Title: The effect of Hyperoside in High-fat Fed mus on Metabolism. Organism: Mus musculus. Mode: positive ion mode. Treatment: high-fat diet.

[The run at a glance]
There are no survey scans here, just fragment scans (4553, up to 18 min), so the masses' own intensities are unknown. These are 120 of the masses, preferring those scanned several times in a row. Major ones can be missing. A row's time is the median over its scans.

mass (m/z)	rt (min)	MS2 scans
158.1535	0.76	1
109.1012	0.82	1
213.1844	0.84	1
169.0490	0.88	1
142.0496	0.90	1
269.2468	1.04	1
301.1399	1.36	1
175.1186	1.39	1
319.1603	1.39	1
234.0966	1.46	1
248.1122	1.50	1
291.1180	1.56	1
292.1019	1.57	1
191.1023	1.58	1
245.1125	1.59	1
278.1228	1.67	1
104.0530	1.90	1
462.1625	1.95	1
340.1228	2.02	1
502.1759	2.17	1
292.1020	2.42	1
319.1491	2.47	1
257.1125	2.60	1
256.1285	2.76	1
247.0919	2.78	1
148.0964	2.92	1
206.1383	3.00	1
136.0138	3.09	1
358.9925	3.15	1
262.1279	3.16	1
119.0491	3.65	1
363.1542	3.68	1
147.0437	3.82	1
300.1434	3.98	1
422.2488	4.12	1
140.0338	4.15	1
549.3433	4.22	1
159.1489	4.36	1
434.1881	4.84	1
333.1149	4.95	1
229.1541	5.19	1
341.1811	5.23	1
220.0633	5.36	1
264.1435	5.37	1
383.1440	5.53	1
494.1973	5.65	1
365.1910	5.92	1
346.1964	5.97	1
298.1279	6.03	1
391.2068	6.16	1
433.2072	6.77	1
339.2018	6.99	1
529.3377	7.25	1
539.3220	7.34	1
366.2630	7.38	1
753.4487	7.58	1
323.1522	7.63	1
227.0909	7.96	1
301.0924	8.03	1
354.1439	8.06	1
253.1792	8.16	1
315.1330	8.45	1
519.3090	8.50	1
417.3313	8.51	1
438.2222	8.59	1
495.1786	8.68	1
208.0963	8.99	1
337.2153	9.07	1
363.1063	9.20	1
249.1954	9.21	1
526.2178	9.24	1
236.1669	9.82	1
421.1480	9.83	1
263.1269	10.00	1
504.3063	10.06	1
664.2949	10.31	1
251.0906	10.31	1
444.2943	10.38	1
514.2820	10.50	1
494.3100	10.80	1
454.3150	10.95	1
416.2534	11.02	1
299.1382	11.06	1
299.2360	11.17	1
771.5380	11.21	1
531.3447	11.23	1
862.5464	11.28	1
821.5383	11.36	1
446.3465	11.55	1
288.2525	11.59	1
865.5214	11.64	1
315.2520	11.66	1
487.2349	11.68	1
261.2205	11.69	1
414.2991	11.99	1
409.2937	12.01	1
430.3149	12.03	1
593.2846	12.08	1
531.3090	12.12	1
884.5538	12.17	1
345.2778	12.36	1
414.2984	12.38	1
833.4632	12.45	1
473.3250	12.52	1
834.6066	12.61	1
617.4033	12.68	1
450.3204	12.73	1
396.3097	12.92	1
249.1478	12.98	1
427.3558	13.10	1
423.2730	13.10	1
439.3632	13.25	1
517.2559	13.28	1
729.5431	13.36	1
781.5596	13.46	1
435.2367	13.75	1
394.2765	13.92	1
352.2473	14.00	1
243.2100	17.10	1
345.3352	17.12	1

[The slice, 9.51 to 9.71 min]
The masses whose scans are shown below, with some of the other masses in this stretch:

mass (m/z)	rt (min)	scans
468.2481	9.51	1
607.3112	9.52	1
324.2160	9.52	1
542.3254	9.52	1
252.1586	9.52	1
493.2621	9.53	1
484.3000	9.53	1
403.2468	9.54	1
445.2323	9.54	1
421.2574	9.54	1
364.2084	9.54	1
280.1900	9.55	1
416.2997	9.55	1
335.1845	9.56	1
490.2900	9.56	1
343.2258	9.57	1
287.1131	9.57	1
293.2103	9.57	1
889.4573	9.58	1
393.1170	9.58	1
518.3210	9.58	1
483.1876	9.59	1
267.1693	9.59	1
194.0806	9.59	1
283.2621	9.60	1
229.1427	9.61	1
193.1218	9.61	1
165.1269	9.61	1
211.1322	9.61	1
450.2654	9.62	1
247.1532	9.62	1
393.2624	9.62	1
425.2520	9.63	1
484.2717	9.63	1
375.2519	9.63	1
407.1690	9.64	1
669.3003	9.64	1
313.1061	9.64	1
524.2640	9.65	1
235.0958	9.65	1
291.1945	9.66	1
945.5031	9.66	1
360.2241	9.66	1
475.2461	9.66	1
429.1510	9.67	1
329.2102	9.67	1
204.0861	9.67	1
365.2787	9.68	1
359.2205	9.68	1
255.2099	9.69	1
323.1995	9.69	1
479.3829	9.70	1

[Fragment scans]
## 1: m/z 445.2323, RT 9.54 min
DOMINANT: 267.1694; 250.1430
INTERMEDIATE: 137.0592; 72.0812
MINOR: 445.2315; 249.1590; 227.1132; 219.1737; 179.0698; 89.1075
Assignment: [M+H]+ of C24H32N2O6; best candidate, uncertain: JBIR-94, COc1cc(CCC(=O)NCCCCNC(=O)CCc2ccc(O)c(OC)c2)ccc1O. Confidence 0.70. Class: Phenols.
Ranked candidates for C24H32N2O6 [M+H]+:
  JBIR-94, COc1cc(CCC(=O)NCCCCNC(=O)CCc2ccc(O)c(OC)c2)ccc1O, p=0.70
  something else, p=0.30
Annotated peaks:
  445.2315 C24H33N2O6+ (precursor)
  267.1694 C14H23N2O3+
  250.1430 C14H20NO3+
  179.0698 C10H11O3+
  137.0592 C8H9O2+
  72.0812 C4H10N+

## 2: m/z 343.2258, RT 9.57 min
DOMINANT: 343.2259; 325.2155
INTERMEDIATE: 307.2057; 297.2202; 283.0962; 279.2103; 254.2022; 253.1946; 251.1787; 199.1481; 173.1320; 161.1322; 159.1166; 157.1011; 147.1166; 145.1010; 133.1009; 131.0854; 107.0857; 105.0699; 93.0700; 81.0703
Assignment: Mass differences fit H2O to 325.2155, 2 H2O to 307.2057, CH2O2 to 297.2202, CH2O2 + H2O to 279.2103. Low-mass fragments fit 173.1320 C13H17+, 161.1322 C12H17+, 159.1166 C12H15+, 157.1011 C12H13+, 147.1166 C11H15+, 145.1010 C11H13+, 133.1009 C10H13+, 131.0854 C10H11+, 107.0857 C8H11+, 105.0699 C8H9+, 93.0700 C7H9+, 81.0703 C6H9+. Formula: undetermined. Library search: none.

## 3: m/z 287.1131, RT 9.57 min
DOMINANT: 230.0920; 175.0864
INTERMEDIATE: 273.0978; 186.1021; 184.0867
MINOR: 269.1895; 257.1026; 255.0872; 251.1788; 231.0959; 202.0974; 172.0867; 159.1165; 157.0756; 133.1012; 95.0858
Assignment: Ion C14H15N4O3+, likely [M+H]+ of C14H14N4O3; structure open. Confidence 0.95.
Ranked candidates for C14H14N4O3 [M+H]+:
  10-(methoxymethyl)-7,8-dimethylbenzo[g]pteridine-2,4-dione, COCn1c2nc(=O)[nH]c(=O)c-2nc2cc(C)c(C)cc21, p=0.32
  10-(2-hydroxyethyl)-7,8-dimethylbenzo[g]pteridine-2,4-dione, Cc1cc2nc3c(=O)[nH]c(=O)nc-3n(CCO)c2cc1C, p=0.08
  COCn1c(=O)nc(O)c2nc3cc(C)c(C)cc3nc21 (in silico), p=0.04
  Cc1cc2c(cc1C)[n+]([O-])c1c(=O)n(C)c(=O)nc-1n2C, p=0.03
  something else, p=0.53
Annotated peaks:
  273.0978 C13H13N4O3+ (CH2 lost)
  257.1026 C13H13N4O2+ (CH2O lost)
  255.0872 C13H11N4O2+ (CH4O lost)
  230.0920 C12H12N3O2+ (C2H3NO lost)
  202.0974 C11H12N3O+ (C3H3NO2 lost)
  186.1021 C11H12N3+
  184.0867 C11H10N3+
  175.0864 C10H11N2O+

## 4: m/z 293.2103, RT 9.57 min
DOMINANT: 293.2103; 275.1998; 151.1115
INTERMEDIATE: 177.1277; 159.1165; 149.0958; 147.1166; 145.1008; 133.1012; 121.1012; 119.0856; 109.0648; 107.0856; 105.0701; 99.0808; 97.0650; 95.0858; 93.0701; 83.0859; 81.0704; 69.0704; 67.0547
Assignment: Composition C18H29O3+; not identified further. Confidence 1.00.
Annotated peaks:
  293.2103 C18H29O3+ (precursor)
  275.1998 C18H27O2+ (H2O lost)
  177.1277 C12H17O+
  159.1165 C12H15+
  151.1115 C10H15O+
  149.0958 C10H13O+
  147.1166 C11H15+
  145.1008 C11H13+
  133.1012 C10H13+
  121.1012 C9H13+
  119.0856 C9H11+
  109.0648 C7H9O+
  107.0856 C8H11+
  105.0701 C8H9+
  99.0808 C6H11O+
  97.0650 C6H9O+
  95.0858 C7H11+
  93.0701 C7H9+
  83.0859 C6H11+
  81.0704 C6H9+
  69.0704 C5H9+
  67.0547 C5H7+

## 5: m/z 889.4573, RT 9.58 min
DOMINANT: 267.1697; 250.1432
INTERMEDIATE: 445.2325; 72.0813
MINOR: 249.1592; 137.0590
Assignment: Comes out with scan 1, and the two masses fit one molecule, C24H32N2O6, as [M+H]+ there and [2M+H]+ here. The ion is then C48H65N4O12+.
Annotated peaks:
  445.2325 C24H33N2O6+
  267.1697 C14H23N2O3+
  250.1432 C14H20NO3+
  249.1592 C14H21N2O2+
  137.0590 C8H9O2+
  72.0813 C4H10N+

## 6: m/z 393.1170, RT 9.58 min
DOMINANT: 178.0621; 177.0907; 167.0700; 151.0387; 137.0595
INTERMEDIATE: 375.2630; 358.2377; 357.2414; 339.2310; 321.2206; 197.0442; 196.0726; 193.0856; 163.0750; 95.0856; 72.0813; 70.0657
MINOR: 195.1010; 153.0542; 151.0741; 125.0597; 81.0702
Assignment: C19H21O9+ fits the precursor's mass; [M+H]+ of C19H20O9. Structure not assigned.
Annotated peaks:
  197.0442 C9H9O5+
  196.0726 C10H12O4+•
  195.1010 C11H15O3+
  193.0856 C11H13O3+
  178.0621 C10H10O3+•
  177.0907 C11H13O2+
  167.0700 C9H11O3+
  163.0750 C10H11O2+
  153.0542 C8H9O3+
  151.0387 C8H7O3+
  137.0595 C8H9O2+
  125.0597 C7H9O2+
  95.0856 C7H11+
  81.0702 C6H9+

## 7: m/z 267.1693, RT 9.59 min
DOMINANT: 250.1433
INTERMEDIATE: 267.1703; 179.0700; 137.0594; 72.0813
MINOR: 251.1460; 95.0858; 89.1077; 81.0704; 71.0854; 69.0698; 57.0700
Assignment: Composition C14H23N2O3+; not identified further. Confidence 1.00. Class: Phenols.
Annotated peaks:
  267.1703 C14H23N2O3+ (precursor)
  250.1433 C14H20NO3+ (NH3 lost)
  179.0700 C10H11O3+ (C4H12N2 lost)
  137.0594 C8H9O2+
  89.1077 C4H13N2+
  72.0813 C4H10N+

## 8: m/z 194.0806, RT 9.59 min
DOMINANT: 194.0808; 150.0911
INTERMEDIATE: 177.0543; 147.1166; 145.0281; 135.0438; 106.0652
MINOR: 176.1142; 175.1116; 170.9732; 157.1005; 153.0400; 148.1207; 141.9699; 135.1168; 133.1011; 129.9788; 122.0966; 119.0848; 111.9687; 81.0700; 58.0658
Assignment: Composition C10H12NO3+; not identified further. Confidence 0.99.
Annotated peaks:
  194.0808 C10H12NO3+ (precursor)
  177.0543 C10H9O3+ (NH3 lost)
  150.0911 C9H12NO+ (CO2 lost)
  145.0281 C9H5O2+
  135.0438 C8H7O2+ (C2H5NO lost)
  122.0966 C8H12N+ (C2O3 lost)
  106.0652 C7H8N+ (C3H4O3 lost)
  58.0658 C3H8N+

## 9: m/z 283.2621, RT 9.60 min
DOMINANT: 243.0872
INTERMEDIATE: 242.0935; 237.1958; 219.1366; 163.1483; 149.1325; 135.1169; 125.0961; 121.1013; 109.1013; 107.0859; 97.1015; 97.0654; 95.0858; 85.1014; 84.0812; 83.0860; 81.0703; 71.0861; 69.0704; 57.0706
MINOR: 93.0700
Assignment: Low-mass fragments fit 125.0961 C8H13O+, 109.1013 C8H13+, 97.1015 C7H13+, 95.0858 C7H11+, 85.1014 C6H13+, 81.0703 C6H9+. Formula: undetermined. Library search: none.

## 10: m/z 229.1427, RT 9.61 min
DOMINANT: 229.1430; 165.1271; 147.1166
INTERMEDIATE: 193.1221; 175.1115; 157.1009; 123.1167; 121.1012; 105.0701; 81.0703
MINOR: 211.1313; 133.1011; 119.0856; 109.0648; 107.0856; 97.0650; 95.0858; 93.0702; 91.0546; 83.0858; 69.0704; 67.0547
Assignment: Composition C12H21O4+; not identified further. Confidence 1.00.
Annotated peaks:
  229.1430 C12H21O4+ (precursor)
  193.1221 C12H17O2+ (2 H2O lost)
  175.1115 C12H15O+ (3 H2O lost)
  165.1271 C11H17O+ (CH2O2 + H2O lost)
  157.1009 C12H13+
  147.1166 C11H15+
  123.1167 C9H15+
  121.1012 C9H13+
  119.0856 C9H11+
  107.0856 C8H11+
  105.0701 C8H9+
  97.0650 C6H9O+
  91.0546 C7H7+
  81.0703 C6H9+
  69.0704 C5H9+
  67.0547 C5H7+

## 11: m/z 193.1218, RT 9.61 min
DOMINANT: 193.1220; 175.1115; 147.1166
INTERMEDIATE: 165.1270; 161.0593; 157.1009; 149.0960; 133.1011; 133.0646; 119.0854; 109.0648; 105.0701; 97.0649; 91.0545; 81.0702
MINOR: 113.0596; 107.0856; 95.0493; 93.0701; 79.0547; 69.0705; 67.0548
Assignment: Composition C12H17O2+; not identified further. Confidence 1.00.
Annotated peaks:
  193.1220 C12H17O2+ (precursor)
  175.1115 C12H15O+ (H2O lost)
  165.1270 C11H17O+ (CO lost)
  157.1009 C12H13+ (2 H2O lost)
  149.0960 C10H13O+ (C2H4O lost)
  147.1166 C11H15+ (CH2O2 lost)
  133.1011 C10H13+ (C2H4O2 lost)
  133.0646 C9H9O+ (C3H8O lost)
  119.0854 C9H11+ (C3H6O2 lost)
  113.0596 C6H9O2+ (C6H8 lost)
  109.0648 C7H9O+ (C5H8O lost)
  107.0856 C8H11+ (C4H6O2 lost)
  105.0701 C8H9+ (C4H8O2 lost)
  97.0649 C6H9O+ (C6H8O lost)
  95.0493 C6H7O+ (C6H10O lost)
  93.0701 C7H9+
  91.0545 C7H7+
  81.0702 C6H9+
  79.0547 C6H7+
  69.0705 C5H9+
  67.0548 C5H7+

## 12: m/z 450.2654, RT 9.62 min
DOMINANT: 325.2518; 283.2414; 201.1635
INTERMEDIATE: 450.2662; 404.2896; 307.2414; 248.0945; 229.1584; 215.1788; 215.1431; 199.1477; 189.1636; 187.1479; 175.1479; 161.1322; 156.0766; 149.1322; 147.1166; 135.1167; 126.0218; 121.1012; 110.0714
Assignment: [M+H-2H2O]+ of C25H43NO6S; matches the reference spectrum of CC(CC(=O)NCCS(=O)(=O)O)C1CCC2C3C(O)CC4CC(O)CCC4(C)C3CCC12C.
Annotated peaks:
  450.2662 C25H40NO4S+ (precursor)
  325.2518 C23H33O+
  307.2414 C23H31+
  283.2414 C21H31+
  248.0945 C10H18NO4S+
  229.1584 C16H21O+
  215.1788 C16H23+
  215.1431 C15H19O+
  201.1635 C15H21+
  199.1477 C15H19+
  189.1636 C14H21+
  187.1479 C14H19+
  175.1479 C13H19+
  161.1322 C12H17+
  149.1322 C11H17+
  147.1166 C11H15+
  135.1167 C10H15+
  126.0218 C2H8NO3S+
  121.1012 C9H13+

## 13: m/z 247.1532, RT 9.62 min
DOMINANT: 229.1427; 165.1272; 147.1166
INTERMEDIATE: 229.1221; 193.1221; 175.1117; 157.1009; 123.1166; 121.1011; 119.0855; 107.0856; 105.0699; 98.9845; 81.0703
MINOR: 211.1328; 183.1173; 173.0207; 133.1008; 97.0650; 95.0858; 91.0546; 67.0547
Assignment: Ion C12H23O5+, likely [M+H]+ of C12H22O5; structure open. Confidence 0.98.
Annotated peaks:
  229.1427 C12H21O4+ (H2O lost)
  211.1328 C12H19O3+ (2 H2O lost)
  193.1221 C12H17O2+ (3 H2O lost)
  175.1117 C12H15O+
  165.1272 C11H17O+
  157.1009 C12H13+
  147.1166 C11H15+
  133.1008 C10H13+
  123.1166 C9H15+
  121.1011 C9H13+
  119.0855 C9H11+
  107.0856 C8H11+
  105.0699 C8H9+
  97.0650 C6H9O+
  95.0858 C7H11+
  91.0546 C7H7+
  81.0703 C6H9+
  67.0547 C5H7+

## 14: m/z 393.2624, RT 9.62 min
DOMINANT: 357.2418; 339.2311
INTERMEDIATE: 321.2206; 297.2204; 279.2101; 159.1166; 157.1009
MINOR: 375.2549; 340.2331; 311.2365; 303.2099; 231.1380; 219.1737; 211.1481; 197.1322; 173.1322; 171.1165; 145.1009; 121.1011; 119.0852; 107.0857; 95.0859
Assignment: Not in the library, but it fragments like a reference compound (CC(CCC(=O)O)C1CCC2C3C(=O)C(O)C4CC(O)CCC4(C)C3CCC12C) offset by -14.0157 = -CH2. 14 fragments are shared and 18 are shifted. Formula C23H36O5, [M+H]+. Likely change: one CH2 fewer (demethylated form or lower homolog). The link is tentative.
Annotated peaks:
  357.2418 C23H33O3+ (2 H2O lost)
  339.2311 C23H31O2+ (3 H2O lost)
  321.2206 C23H29O+
  311.2365 C22H31O+
  303.2099 C23H27+
  279.2101 C21H27+
  211.1481 C16H19+
  197.1322 C15H17+
  173.1322 C13H17+
  171.1165 C13H15+
  159.1166 C12H15+
  157.1009 C12H13+
  145.1009 C11H13+
  121.1011 C9H13+
  119.0852 C9H11+
  107.0857 C8H11+
  95.0859 C7H11+

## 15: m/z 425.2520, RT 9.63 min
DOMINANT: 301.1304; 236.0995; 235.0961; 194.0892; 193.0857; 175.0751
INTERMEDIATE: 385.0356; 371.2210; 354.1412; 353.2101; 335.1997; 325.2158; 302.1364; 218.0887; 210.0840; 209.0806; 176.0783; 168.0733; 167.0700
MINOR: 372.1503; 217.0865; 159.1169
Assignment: Mass differences fit 3 H2O to 371.2210. Low-mass fragments fit 159.1169 C12H15+. Formula: undetermined. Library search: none.

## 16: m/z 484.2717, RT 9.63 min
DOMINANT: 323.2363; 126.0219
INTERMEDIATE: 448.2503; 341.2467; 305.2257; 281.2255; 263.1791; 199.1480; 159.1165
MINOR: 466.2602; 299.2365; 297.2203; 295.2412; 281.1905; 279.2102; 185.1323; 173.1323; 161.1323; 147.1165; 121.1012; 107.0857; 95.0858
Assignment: Level 3: related to the [M+H-H2O]+ ion of taurohyocholic acid, CC(CCC(=O)NCCS(=O)(=O)O)C1CCC2C3C(O)C(O)C4CC(O)CCC4(C)C3CCC12C, with -CH2 (-14.0157 Da). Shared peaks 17, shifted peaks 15. That gives C25H42NO6S+. The link is tentative.
Annotated peaks:
  448.2503 C25H38NO4S+ (2 H2O lost)
  341.2467 C23H33O2+
  323.2363 C23H31O+
  305.2257 C23H29+
  295.2412 C22H31+
  281.2255 C21H29+
  199.1480 C15H19+
  185.1323 C14H17+
  173.1323 C13H17+
  161.1323 C12H17+
  159.1165 C12H15+
  147.1165 C11H15+
  126.0219 C2H8NO3S+
  121.1012 C9H13+
  107.0857 C8H11+

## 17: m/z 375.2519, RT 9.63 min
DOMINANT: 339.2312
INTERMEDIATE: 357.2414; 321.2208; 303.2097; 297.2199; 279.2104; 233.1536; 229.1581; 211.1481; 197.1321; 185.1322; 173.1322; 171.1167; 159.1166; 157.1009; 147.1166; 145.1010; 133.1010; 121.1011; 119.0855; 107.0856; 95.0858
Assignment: Comes out with scan 14, and the two masses fit one molecule, C23H36O5, as [M+H]+ there and [M+H-H2O]+ here. The ion is then C23H35O4+.
Ranked candidates:
  CC(CC(=O)O)C1CCC2C3C(=O)CC4CC(=O)CCC4(C)C3CCC12C as [M+H]+, p=0.07
  Calcitroate, C=C1C(=CC=C2CCCC3(C)C2CCC3C(C)CC(=O)O)CC(O)CC1O as [M+H]+, p=0.04
  CC(CC(=O)O)C1CCC2C3C(O)CC4CC(=O)CCC4(C)C3CC(O)C12C as [M+H-H2O]+, p=0.04
  something else, p=0.85
Annotated peaks:
  357.2414 C23H33O3+ (H2O lost)
  339.2312 C23H31O2+ (2 H2O lost)
  321.2208 C23H29O+ (3 H2O lost)
  303.2097 C23H27+
  279.2104 C21H27+
  233.1536 C15H21O2+
  229.1581 C16H21O+
  211.1481 C16H19+
  197.1321 C15H17+
  185.1322 C14H17+
  173.1322 C13H17+
  171.1167 C13H15+
  159.1166 C12H15+
  157.1009 C12H13+
  147.1166 C11H15+
  145.1010 C11H13+
  133.1010 C10H13+
  121.1011 C9H13+
  119.0855 C9H11+
  107.0856 C8H11+
  95.0858 C7H11+

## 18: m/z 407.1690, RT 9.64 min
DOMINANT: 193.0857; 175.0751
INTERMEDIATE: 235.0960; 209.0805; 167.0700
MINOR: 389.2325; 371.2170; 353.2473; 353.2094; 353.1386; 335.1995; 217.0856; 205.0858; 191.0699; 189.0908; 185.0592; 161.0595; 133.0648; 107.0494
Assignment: Ion C21H27O8+, likely [M+H]+ of C21H26O8; structure open. Confidence 0.93.
Annotated peaks:
  353.1386 C21H21O5+ (3 H2O lost)
  235.0960 C13H15O4+
  217.0856 C13H13O3+
  209.0805 C11H13O4+
  205.0858 C12H13O3+
  193.0857 C11H13O3+
  191.0699 C11H11O3+
  175.0751 C11H11O2+
  167.0700 C9H11O3+
  161.0595 C10H9O2+

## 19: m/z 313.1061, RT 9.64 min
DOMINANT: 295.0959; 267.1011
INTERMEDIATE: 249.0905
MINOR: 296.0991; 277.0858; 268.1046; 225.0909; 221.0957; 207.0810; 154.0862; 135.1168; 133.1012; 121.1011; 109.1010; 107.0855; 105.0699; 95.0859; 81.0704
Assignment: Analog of Phenylacetic acid (O=C(O)Cc1ccccc1); mass difference +176.0473, +C10H8O3. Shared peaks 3, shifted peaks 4. So [M+H]+ of C18H16O5. The scaffold is a hypothesis.
Annotated peaks:
  295.0959 C18H15O4+ (H2O lost)
  267.1011 C17H15O3+ (CH2O2 lost)
  95.0859 C7H11+
  81.0704 C6H9+

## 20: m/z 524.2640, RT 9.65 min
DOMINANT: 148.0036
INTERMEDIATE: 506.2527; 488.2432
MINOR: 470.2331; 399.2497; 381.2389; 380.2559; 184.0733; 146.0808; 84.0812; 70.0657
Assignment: Ion C25H43NNaO7S+, likely [M+Na]+ of C25H43NO7S; structure open. Confidence 0.94.
Ranked candidates for C25H43NO7S [M+Na]+:
  CC(CC(=O)NCCS(=O)(=O)O)C1CCC2C3C(O)C(O)C4CC(O)CCC4(C)C3CCC12C (in silico), p=0.10
  CC12CCC(O)CC1CC(O)C1C2CC(O)C2(C)C(CCCC(=O)NCCS(=O)(=O)O)CCC12, p=0.03
  something else, p=0.87

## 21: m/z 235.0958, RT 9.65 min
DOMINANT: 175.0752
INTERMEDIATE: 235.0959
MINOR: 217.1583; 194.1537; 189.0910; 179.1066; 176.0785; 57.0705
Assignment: Composition C13H15O4+; not identified further. Confidence 1.00.
Annotated peaks:
  235.0959 C13H15O4+ (precursor)
  175.0752 C11H11O2+ (C2H4O2 lost)

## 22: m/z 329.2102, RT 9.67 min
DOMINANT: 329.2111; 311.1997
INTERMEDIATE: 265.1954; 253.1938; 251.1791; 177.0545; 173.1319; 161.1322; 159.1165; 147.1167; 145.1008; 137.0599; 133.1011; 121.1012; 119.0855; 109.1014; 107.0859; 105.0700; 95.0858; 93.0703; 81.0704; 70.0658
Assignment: Mass differences fit H2O to 311.1997, CH2O2 + H2O to 265.1954. Low-mass fragments fit 173.1319 C13H17+, 161.1322 C12H17+, 159.1165 C12H15+, 147.1167 C11H15+, 145.1008 C11H13+, 137.0599 C8H9O2+, 133.1011 C10H13+, 121.1012 C9H13+, 119.0855 C9H11+, 109.1014 C8H13+, 107.0859 C8H11+, 105.0700 C8H9+, 95.0858 C7H11+, 93.0703 C7H9+. Formula: undetermined. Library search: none.

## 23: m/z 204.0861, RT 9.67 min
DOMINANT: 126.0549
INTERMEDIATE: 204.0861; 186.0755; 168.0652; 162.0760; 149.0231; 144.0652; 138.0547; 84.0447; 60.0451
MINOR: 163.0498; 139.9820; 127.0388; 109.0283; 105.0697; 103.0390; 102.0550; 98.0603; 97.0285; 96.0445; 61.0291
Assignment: [M+H-H2O]+ of C8H15NO6; probably N-acetylglucosamine, CC(=O)NC1C(O)OC(CO)C(O)C1O or a near isomer. Confidence 0.76. Class: Organooxygen compounds.
Ranked candidates for C8H15NO6 [M+H-H2O]+:
  N-acetylglucosamine, CC(=O)NC1C(O)OC(CO)C(O)C1O, p=0.22
  N-Acetyl-D-Mannosamine, CC(=O)NC(C=O)C(O)C(O)C(O)CO, p=0.05
  something else, p=0.73
Annotated peaks:
  204.0861 C8H14NO5+ (precursor)
  186.0755 C8H12NO4+ (H2O lost)
  168.0652 C8H10NO3+ (2 H2O lost)
  162.0760 C6H12NO4+ (C2H2O lost)
  144.0652 C6H10NO3+ (C2H4O2 lost)
  138.0547 C7H8NO2+
  127.0388 C6H7O3+ (C2H7NO2 lost)
  126.0549 C6H8NO2+ (C2H6O3 lost)
  102.0550 C4H8NO2+
  98.0603 C5H8NO+
  97.0285 C5H5O2+
  84.0447 C4H6NO+
  60.0451 C2H6NO+

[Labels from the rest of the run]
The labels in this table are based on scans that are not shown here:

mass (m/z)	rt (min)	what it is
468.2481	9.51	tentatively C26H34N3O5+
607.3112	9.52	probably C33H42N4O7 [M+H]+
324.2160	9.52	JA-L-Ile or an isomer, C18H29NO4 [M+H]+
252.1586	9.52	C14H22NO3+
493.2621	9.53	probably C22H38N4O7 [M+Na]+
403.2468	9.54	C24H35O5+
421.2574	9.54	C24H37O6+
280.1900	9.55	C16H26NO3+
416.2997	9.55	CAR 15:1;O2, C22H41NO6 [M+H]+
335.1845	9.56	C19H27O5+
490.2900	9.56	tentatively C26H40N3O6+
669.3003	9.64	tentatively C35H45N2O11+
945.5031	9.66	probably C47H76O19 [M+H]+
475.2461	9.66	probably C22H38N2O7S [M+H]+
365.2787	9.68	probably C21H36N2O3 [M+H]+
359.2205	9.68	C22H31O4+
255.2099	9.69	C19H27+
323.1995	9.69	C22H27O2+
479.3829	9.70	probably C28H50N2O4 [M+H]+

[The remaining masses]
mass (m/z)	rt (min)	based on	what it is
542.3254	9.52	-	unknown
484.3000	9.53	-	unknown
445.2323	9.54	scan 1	tentatively JBIR-94, C24H32N2O6 [M+H]+
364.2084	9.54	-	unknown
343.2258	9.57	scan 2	unknown
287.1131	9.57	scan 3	probably C14H14N4O3 [M+H]+
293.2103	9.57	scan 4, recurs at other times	C18H29O3+ (perhaps background, or a peak's tail)
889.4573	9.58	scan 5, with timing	probably [2M+H]+ of the molecule that gives 445.2323 (tentatively JBIR-94)
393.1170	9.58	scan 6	probably C19H20O9 [M+H]+
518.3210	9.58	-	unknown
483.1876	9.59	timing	probably [M+K]+ of the molecule that gives 445.2323 (tentatively JBIR-94)
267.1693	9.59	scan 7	C14H23N2O3+
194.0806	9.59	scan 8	C10H12NO3+
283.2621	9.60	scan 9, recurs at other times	unknown (perhaps background, or a peak's tail)
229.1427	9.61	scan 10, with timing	probably [M+H-H2O]+ of the molecule that gives 247.1532 (C12H22O5)
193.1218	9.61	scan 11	C12H17O2+
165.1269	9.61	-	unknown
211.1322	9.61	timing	probably [M+H-2H2O]+ of the molecule that gives 247.1532 (C12H22O5)
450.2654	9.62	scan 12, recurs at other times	putatively CC(CC(=O)NCCS(=O)(=O)O)C1CCC2C3C(O)CC4CC(O)CCC4(C)C3CCC12C, C25H43NO6S [M+H-2H2O]+ (perhaps background, or a peak's tail)
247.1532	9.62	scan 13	probably C12H22O5 [M+H]+
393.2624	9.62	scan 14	probably C23H36O5 [M+H]+
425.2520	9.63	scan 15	unknown
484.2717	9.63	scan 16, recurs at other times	C25H42NO6S+ (perhaps background, or a peak's tail)
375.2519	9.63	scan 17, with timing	probably [M+H-H2O]+ of the molecule that gives 393.2624 (C23H36O5)
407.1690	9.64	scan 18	probably C21H26O8 [M+H]+
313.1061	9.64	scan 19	probably C18H16O5 [M+H]+
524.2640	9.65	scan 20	probably C25H43NO7S [M+Na]+
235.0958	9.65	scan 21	C13H15O4+
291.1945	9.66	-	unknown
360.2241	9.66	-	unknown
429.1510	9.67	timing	probably [M+Na]+ of the molecule that gives 407.1690 (C21H26O8)
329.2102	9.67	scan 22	unknown
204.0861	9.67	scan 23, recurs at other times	likely N-acetylglucosamine or an isomer, C8H15NO6 [M+H-H2O]+ (perhaps background, or a peak's tail)

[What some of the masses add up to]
- At 9.54 min, 3 masses probably come from one molecule, tentatively JBIR-94 (C24H32N2O6): 445.2323 [M+H]+, 483.1876 [M+K]+ and 889.4573 [2M+H]+.
- At 9.62 min, 3 masses probably come from one molecule, C12H22O5: 247.1532 [M+H]+, 229.1427 [M+H-H2O]+ and 211.1322 [M+H-2H2O]+.
- At 9.62 min, 2 masses probably come from one molecule, C23H36O5: 393.2624 [M+H]+ and 375.2519 [M+H-H2O]+.
- At 9.64 min, 2 masses probably come from one molecule, C21H26O8: 407.1690 [M+H]+ and 429.1510 [M+Na]+.